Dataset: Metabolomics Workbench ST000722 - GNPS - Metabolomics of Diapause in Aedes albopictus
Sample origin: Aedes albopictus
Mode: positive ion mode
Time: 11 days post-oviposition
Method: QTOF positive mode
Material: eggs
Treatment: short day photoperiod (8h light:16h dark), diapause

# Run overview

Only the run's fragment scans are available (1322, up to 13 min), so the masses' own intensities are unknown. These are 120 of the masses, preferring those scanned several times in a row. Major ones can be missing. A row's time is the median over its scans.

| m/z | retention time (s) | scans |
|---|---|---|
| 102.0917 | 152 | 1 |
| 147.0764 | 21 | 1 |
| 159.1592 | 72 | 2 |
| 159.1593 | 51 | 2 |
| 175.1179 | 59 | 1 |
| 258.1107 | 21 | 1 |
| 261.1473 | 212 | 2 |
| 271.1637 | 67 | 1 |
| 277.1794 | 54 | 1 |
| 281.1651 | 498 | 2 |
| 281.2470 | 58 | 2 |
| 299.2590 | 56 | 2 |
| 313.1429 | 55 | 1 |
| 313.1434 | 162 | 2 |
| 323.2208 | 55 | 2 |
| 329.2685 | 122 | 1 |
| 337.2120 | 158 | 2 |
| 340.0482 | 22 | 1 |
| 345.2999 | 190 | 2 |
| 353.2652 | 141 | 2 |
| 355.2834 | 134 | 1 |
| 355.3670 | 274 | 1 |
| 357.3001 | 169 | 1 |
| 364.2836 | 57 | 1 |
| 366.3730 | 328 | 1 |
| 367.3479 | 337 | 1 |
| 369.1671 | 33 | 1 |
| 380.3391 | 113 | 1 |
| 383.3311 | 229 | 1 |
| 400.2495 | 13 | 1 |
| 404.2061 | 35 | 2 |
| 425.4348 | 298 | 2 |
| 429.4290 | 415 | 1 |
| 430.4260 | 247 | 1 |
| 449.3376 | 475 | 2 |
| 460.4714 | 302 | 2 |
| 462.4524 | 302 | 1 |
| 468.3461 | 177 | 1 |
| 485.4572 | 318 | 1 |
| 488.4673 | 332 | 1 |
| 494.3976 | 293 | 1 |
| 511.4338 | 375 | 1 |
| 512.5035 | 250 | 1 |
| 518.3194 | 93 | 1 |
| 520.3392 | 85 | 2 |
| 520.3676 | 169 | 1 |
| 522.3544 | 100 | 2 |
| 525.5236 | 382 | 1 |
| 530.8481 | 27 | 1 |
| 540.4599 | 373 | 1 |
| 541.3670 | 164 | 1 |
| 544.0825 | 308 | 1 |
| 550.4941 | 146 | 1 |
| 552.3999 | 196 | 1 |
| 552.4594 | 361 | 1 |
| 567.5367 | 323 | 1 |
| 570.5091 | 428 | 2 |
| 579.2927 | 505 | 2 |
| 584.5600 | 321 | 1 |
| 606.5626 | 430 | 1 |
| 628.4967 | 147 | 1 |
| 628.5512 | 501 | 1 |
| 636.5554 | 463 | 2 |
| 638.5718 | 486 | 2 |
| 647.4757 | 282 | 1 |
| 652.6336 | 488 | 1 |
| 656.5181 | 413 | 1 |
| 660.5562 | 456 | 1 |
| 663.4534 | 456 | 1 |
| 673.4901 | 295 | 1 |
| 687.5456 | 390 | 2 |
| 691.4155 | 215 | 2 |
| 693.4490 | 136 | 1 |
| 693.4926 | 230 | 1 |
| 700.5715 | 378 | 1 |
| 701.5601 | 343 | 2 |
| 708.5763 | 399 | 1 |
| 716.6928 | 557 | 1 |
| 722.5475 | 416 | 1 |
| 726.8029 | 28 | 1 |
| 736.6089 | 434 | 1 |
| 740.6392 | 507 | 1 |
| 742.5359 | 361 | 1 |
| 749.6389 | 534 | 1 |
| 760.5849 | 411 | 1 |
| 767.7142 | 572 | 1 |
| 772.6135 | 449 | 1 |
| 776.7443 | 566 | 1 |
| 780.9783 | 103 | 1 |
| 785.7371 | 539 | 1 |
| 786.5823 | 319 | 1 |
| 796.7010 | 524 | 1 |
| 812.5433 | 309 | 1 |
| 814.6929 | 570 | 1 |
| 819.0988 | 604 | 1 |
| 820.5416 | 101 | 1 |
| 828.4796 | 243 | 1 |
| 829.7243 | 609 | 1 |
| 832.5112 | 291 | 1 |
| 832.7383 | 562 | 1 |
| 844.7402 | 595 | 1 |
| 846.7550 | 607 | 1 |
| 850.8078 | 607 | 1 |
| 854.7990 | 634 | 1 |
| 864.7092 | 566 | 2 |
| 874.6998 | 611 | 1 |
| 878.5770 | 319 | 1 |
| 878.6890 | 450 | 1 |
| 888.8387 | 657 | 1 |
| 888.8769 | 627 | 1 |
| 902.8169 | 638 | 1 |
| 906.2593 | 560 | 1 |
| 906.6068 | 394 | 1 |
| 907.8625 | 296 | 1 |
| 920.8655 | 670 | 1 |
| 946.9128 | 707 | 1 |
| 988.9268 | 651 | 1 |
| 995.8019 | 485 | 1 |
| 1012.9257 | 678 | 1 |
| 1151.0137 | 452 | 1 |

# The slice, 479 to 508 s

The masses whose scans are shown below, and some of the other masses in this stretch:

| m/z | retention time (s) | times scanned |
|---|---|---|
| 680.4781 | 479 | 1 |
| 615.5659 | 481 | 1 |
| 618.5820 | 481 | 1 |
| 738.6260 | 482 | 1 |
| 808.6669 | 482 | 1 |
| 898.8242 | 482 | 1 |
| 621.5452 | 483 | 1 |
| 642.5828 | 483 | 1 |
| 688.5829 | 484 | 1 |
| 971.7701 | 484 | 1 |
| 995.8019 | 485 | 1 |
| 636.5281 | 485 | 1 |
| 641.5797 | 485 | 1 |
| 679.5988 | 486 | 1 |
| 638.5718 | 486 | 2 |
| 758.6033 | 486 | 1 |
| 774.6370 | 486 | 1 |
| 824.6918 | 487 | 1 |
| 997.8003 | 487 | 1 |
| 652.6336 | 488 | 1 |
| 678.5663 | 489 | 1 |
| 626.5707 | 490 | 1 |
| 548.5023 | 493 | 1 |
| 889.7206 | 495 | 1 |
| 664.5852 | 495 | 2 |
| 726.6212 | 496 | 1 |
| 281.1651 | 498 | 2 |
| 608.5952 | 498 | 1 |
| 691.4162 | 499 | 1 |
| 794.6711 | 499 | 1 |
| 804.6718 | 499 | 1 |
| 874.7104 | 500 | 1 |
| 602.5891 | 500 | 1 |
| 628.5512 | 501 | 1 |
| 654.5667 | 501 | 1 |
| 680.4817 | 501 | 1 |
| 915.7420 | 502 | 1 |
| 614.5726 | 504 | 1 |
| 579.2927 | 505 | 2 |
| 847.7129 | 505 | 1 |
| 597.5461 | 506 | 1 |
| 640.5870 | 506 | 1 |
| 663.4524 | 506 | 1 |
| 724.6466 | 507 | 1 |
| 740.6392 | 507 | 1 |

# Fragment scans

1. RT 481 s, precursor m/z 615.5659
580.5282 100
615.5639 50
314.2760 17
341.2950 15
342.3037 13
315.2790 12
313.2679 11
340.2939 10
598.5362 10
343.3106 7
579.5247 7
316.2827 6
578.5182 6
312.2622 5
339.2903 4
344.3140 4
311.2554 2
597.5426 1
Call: Neutral losses: NH3 to 598.5362, H2O + NH3 to 580.5282. Candidate ion formulas, none certain: C36H75N2O5+, score 0.72. Top candidate: [M+NH4]+ of C36H71NO5. Assuming C36H75N2O5+: assigned ions: 598.5362 C36H72NO5+, 580.5282 C36H70NO4+, 344.3140 C20H42NO3+, 315.2790 C21H35N2+. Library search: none.

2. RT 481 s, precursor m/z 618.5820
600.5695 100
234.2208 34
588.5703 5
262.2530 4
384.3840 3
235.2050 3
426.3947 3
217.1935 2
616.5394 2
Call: A weak lead: Cer 40:3;O2, C40H75NO3, [M+H]+. (p = 0.58).
Peak assignments: 600.5695 C40H74NO2+ loss of H2O; 588.5703 C39H74NO2+ loss of CH2O; 234.2208 C16H28N+

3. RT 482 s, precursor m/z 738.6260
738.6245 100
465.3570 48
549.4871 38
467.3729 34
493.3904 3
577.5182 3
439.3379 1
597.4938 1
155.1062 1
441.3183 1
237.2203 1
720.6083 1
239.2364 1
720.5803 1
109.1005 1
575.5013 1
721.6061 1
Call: Tentatively CCCCCC=CCC=CCCCCCCCC(=O)OCC(CO)COC(=O)CCCC(=O)OC(CCCCCCCC)CCCCCCCC or a related isomer (C44H80O7, [M+NH4]+). (p = 0.52).
Peak assignments: 738.6245 C44H84NO7+ precursor; 577.5182 C37H69O4+ loss of C7H15NO3; 549.4871 C35H65O4+ loss of C9H19NO3; 493.3904 C30H53O5+; 467.3729 C28H51O5+; 465.3570 C28H49O5+

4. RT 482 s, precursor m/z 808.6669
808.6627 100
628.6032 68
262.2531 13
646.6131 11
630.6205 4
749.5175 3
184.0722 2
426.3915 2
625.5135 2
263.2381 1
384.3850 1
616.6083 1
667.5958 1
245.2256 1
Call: Composition C48H90NO8+; not identified further. (p = 0.91).
Peak assignments: 808.6627 C48H90NO8+ precursor; 646.6131 C42H80NO3+ loss of C6H10O5; 630.6205 C42H80NO2+ loss of C6H10O6; 628.6032 C42H78NO2+ loss of C6H12O6; 262.2531 C18H32N+

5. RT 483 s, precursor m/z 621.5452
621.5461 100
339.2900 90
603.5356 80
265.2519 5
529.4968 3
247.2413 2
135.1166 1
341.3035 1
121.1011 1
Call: Composition C39H73O5+; not identified further. (p = 1.00). Class: Glycerolipids.
Peak assignments: 621.5461 C39H73O5+ precursor; 603.5356 C39H71O4+ loss of H2O; 339.2900 C21H39O3+; 265.2519 C18H33O+

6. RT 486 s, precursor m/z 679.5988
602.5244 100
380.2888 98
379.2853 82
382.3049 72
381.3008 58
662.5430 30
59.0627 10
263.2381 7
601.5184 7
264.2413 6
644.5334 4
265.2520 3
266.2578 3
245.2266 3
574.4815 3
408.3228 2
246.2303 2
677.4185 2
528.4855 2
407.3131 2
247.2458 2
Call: Composition C41H79N2O5+; not identified further. Another ion of the same compound would help confirm this. (p = 0.93).
Peak assignments: 602.5244 C39H70O4+•; 601.5184 C39H69O4+; 381.3008 C23H41O4+; 379.2853 C23H39O4+; 263.2381 C18H31O+

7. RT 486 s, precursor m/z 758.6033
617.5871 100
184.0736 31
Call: Tentative composition C43H85NO7P+. (p = 0.83).
Peak assignments: 617.5871 C41H77O3+ loss of C2H8NO4P; 184.0736 C5H15NO4P+

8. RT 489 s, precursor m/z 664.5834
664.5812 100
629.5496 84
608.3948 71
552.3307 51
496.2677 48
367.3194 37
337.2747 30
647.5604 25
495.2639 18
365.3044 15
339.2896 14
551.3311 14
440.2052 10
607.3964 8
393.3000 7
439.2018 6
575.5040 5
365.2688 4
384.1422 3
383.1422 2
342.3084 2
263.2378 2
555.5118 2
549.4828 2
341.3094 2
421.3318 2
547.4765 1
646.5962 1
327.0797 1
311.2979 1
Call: DG 38:3, C41H74O5, [M+NH4]+; diacylglycerol by its class-specific fragments.
Peak assignments: 664.5812 C41H78NO5+ precursor; 647.5604 C41H75O5+ loss of NH3; 629.5496 C41H73O4+ loss of H2O + NH3; 575.5040 C37H67O4+ loss of C4H11NO; 393.3000 C24H41O4+; 367.3194 C23H43O3+; 365.3044 C23H41O3+; 365.2688 C22H37O4+; 339.2896 C21H39O3+; 337.2747 C21H37O3+

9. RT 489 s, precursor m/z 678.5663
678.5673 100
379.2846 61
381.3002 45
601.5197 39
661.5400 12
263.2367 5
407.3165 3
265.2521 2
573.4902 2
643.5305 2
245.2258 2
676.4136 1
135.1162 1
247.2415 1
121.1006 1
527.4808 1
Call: Tentative composition C41H76NO6+.
Peak assignments: 678.5673 C41H76NO6+ precursor; 661.5400 C41H73O6+ loss of NH3; 601.5197 C39H69O4+ loss of C2H7NO2; 407.3165 C25H43O4+; 381.3002 C23H41O4+; 379.2846 C23H39O4+; 263.2367 C18H31O+

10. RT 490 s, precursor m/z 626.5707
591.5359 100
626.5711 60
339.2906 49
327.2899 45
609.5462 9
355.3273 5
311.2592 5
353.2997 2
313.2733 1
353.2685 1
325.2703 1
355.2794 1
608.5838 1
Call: DG 17:0_18:1, C38H72O5, [M+NH4]+; diacylglycerol by its class-specific fragments.
Peak assignments: 626.5711 C38H76NO5+ precursor; 609.5462 C38H73O5+ loss of NH3; 591.5359 C38H71O4+ loss of H2O + NH3; 339.2906 C21H39O3+; 327.2899 C20H39O3+; 311.2592 C19H35O3+

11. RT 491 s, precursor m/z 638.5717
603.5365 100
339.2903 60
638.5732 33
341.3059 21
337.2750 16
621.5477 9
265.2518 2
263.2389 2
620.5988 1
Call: Fragments are those of a diacylglycerol. Mass fits DG 36:2, C39H72O5, as [M+NH4]+.
Peak assignments: 638.5732 C39H76NO5+ precursor; 621.5477 C39H73O5+ loss of NH3; 603.5365 C39H71O4+ loss of H2O + NH3; 341.3059 C21H41O3+; 339.2903 C21H39O3+; 337.2750 C21H37O3+

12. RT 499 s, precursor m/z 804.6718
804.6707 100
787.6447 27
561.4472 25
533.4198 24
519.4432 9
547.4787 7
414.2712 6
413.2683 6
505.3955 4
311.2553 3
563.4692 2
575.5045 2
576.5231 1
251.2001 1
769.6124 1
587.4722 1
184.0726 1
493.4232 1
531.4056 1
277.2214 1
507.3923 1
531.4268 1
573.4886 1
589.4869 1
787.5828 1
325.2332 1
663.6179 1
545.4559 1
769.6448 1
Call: Tentative composition C49H90NO7+. (p = 0.60).
Peak assignments: 804.6707 C49H90NO7+ precursor; 787.6447 C49H87O7+ loss of NH3; 575.5045 C37H67O4+; 563.4692 C35H63O5+; 561.4472 C35H61O5+; 533.4198 C33H57O5+; 519.4432 C33H59O4+; 413.2683 C26H37O4+; 251.2001 C16H27O2+

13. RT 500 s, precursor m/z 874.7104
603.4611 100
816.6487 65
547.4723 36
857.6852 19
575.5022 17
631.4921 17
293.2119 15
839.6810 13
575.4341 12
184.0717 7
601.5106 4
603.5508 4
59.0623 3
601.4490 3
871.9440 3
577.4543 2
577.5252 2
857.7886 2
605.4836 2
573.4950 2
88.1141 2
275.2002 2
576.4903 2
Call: Neutral losses: NH3 to 857.6852. No formula scored well. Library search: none. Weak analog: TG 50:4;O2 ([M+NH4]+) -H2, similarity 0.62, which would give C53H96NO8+.

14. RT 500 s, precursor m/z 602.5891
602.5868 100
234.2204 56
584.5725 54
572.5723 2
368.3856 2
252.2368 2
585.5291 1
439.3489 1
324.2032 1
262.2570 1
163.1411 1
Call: Tentative composition C40H76NO2+. (p = 0.73).
Peak assignments: 602.5868 C40H76NO2+ precursor; 584.5725 C40H74NO+ loss of H2O; 234.2204 C16H28N+

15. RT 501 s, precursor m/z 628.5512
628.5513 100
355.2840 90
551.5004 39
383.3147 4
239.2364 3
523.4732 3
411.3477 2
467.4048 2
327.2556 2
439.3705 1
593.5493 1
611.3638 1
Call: C37H74NO6+; most likely C37H70O6 as [M+NH4]+. No structure assigned. (p = 0.97).
Peak assignments: 551.5004 C35H67O4+ loss of C2H7NO2; 383.3147 C23H43O4+; 355.2840 C21H39O4+

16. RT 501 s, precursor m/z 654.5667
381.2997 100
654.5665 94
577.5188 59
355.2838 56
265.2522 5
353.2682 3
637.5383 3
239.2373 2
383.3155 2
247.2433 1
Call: C39H76NO6+; most likely C39H72O6 as [M+NH4]+. No structure assigned. (p = 0.98).
Peak assignments: 654.5665 C39H76NO6+ precursor; 577.5188 C37H69O4+ loss of C2H7NO2; 381.2997 C23H41O4+; 355.2838 C21H39O4+; 265.2522 C18H33O+

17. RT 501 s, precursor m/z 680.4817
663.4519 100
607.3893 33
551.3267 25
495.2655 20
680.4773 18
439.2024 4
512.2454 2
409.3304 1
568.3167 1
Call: Likely Tris(2,4-di-tert-butylphenyl)phosphate, CC(C)(C)c1ccc(OP(=O)(Oc2ccc(C(C)(C)C)cc2C(C)(C)C)Oc2ccc(C(C)(C)C)cc2C(C)(C)C)c(C(C)(C)C)c1 (C42H63O4P, [M+NH4]+). (p = 0.73). Class: Organic phosphoric acids and derivatives.
Possible structures for C42H63O4P [M+NH4]+ (probability): 0.73 Tris(2,4-di-tert-butylphenyl)phosphate, CC(C)(C)c1ccc(OP(=O)(Oc2ccc(C(C)(C)C)cc2C(C)(C)C)Oc2ccc(C(C)(C)C)cc2C(C)(C)C)c(C(C)(C)C)c1; 0.04 tris(3,5-ditert-butylphenyl) phosphate, CC(C)(C)c1cc(OP(=O)(Oc2cc(C(C)(C)C)cc(C(C)(C)C)c2)Oc2cc(C(C)(C)C)cc(C(C)(C)C)c2)cc(C(C)(C)C)c1; 0.23 something else
Peak assignments: 680.4773 C42H67NO4P+ precursor; 663.4519 C42H64O4P+ loss of NH3; 607.3893 C38H56O4P+ loss of C4H11N; 551.3267 C34H48O4P+ loss of C8H19N; 495.2655 C30H40O4P+ loss of C12H27N; 439.2024 C26H32O4P+

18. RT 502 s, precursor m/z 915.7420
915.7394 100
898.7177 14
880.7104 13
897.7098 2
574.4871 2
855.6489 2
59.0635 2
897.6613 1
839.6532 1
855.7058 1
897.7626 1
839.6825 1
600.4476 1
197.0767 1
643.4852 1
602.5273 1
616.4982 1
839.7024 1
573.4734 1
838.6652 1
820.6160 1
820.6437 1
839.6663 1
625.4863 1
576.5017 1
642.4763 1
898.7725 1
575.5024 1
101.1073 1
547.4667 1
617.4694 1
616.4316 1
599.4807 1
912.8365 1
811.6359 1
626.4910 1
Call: Neutral losses: NH3 to 898.7177. Low-mass fragments fit 101.1073 C5H13N2+. No formula scored well. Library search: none.

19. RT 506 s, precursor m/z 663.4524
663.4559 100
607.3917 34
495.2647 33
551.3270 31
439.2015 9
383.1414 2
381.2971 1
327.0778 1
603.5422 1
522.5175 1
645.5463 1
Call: Comes out with scan 17, and together they fit one molecule, C42H63O4P, as [M+NH4]+ there and [M+H]+ here. C42H63O4P, seen as [M+H]+. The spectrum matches Tris(2,4-di-tert-butylphenyl)phosphate, CC(C)(C)c1ccc(OP(=O)(Oc2ccc(C(C)(C)C)cc2C(C)(C)C)Oc2ccc(C(C)(C)C)cc2C(C)(C)C)c(C(C)(C)C)c1 (MSI level 2).
Peak assignments: 663.4559 C42H64O4P+ precursor; 607.3917 C38H56O4P+ loss of C4H8; 551.3270 C34H48O4P+ loss of C8H16; 495.2647 C30H40O4P+ loss of C12H24; 439.2015 C26H32O4P+; 383.1414 C22H24O4P+

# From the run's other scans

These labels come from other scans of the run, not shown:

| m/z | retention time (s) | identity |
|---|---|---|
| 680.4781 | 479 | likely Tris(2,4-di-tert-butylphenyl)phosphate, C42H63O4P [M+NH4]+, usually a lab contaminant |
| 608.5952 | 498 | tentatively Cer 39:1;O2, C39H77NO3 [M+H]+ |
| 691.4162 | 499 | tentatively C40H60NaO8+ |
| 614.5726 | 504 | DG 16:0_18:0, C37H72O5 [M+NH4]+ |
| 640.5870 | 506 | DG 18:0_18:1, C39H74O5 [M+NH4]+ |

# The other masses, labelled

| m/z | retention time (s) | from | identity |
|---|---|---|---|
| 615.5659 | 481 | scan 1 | unknown |
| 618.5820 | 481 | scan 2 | tentatively Cer 40:3;O2, C40H75NO3 [M+H]+ |
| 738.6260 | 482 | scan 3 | tentatively CCCCCC=CCC=CCCCCCCCC(=O)OCC(CO)COC(=O)CCCC(=O)OC(CCCCCCCC)CCCCCCCC or an isomer, C44H80O7 [M+NH4]+ |
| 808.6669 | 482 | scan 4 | C48H90NO8+ |
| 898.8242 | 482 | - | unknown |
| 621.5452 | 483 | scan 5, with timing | probably [M+H]+ of the molecule that gives 638.5718 (DG 36:2) |
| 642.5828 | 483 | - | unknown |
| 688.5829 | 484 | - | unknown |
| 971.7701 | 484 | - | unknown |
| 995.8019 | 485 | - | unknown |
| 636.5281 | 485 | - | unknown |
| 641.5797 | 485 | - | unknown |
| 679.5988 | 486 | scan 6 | probably C41H79N2O5+ |
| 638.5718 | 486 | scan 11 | DG 36:2, C39H72O5 [M+NH4]+ |
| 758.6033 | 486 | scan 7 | tentatively C43H85NO7P+ |
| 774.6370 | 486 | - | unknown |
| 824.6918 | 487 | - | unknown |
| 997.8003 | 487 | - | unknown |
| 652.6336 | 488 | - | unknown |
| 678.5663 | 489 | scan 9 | tentatively C41H76NO6+ |
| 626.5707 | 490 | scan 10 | DG 17:0_18:1, C38H72O5 [M+NH4]+ |
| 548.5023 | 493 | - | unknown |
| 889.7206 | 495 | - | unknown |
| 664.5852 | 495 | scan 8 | DG 38:3, C41H74O5 [M+NH4]+ |
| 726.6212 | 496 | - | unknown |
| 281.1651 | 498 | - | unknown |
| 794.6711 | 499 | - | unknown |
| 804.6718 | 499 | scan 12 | tentatively C49H90NO7+ |
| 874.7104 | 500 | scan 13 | unknown |
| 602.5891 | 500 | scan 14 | tentatively C40H76NO2+ |
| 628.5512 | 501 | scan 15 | probably C37H70O6 [M+NH4]+ |
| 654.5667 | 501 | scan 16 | probably C39H72O6 [M+NH4]+ |
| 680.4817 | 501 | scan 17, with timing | probably [M+NH4]+ of the molecule that gives 663.4524 (putatively Tris(2,4-di-tert-butylphenyl)phosphate), usually a lab contaminant |
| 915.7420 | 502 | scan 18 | unknown |
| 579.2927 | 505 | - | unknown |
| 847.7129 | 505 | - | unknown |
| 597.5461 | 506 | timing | probably [M+H]+ of the molecule that gives 614.5726 (DG 16:0_18:0) |
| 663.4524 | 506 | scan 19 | putatively Tris(2,4-di-tert-butylphenyl)phosphate, C42H63O4P [M+H]+, usually a lab contaminant |
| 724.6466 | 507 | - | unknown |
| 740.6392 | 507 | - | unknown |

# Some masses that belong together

- At 486 s, 2 masses probably come from one molecule, DG 36:2 (C39H72O5): 638.5718 [M+NH4]+ and 621.5452 [M+H]+.
- At 504 s, 2 masses probably come from one molecule, DG 16:0_18:0 (C37H72O5): 614.5726 [M+NH4]+ and 597.5461 [M+H]+.
- At 506 s, 2 masses probably come from one molecule, putatively Tris(2,4-di-tert-butylphenyl)phosphate (C42H63O4P), usually a lab contaminant: 663.4524 [M+H]+ and 680.4817 [M+NH4]+.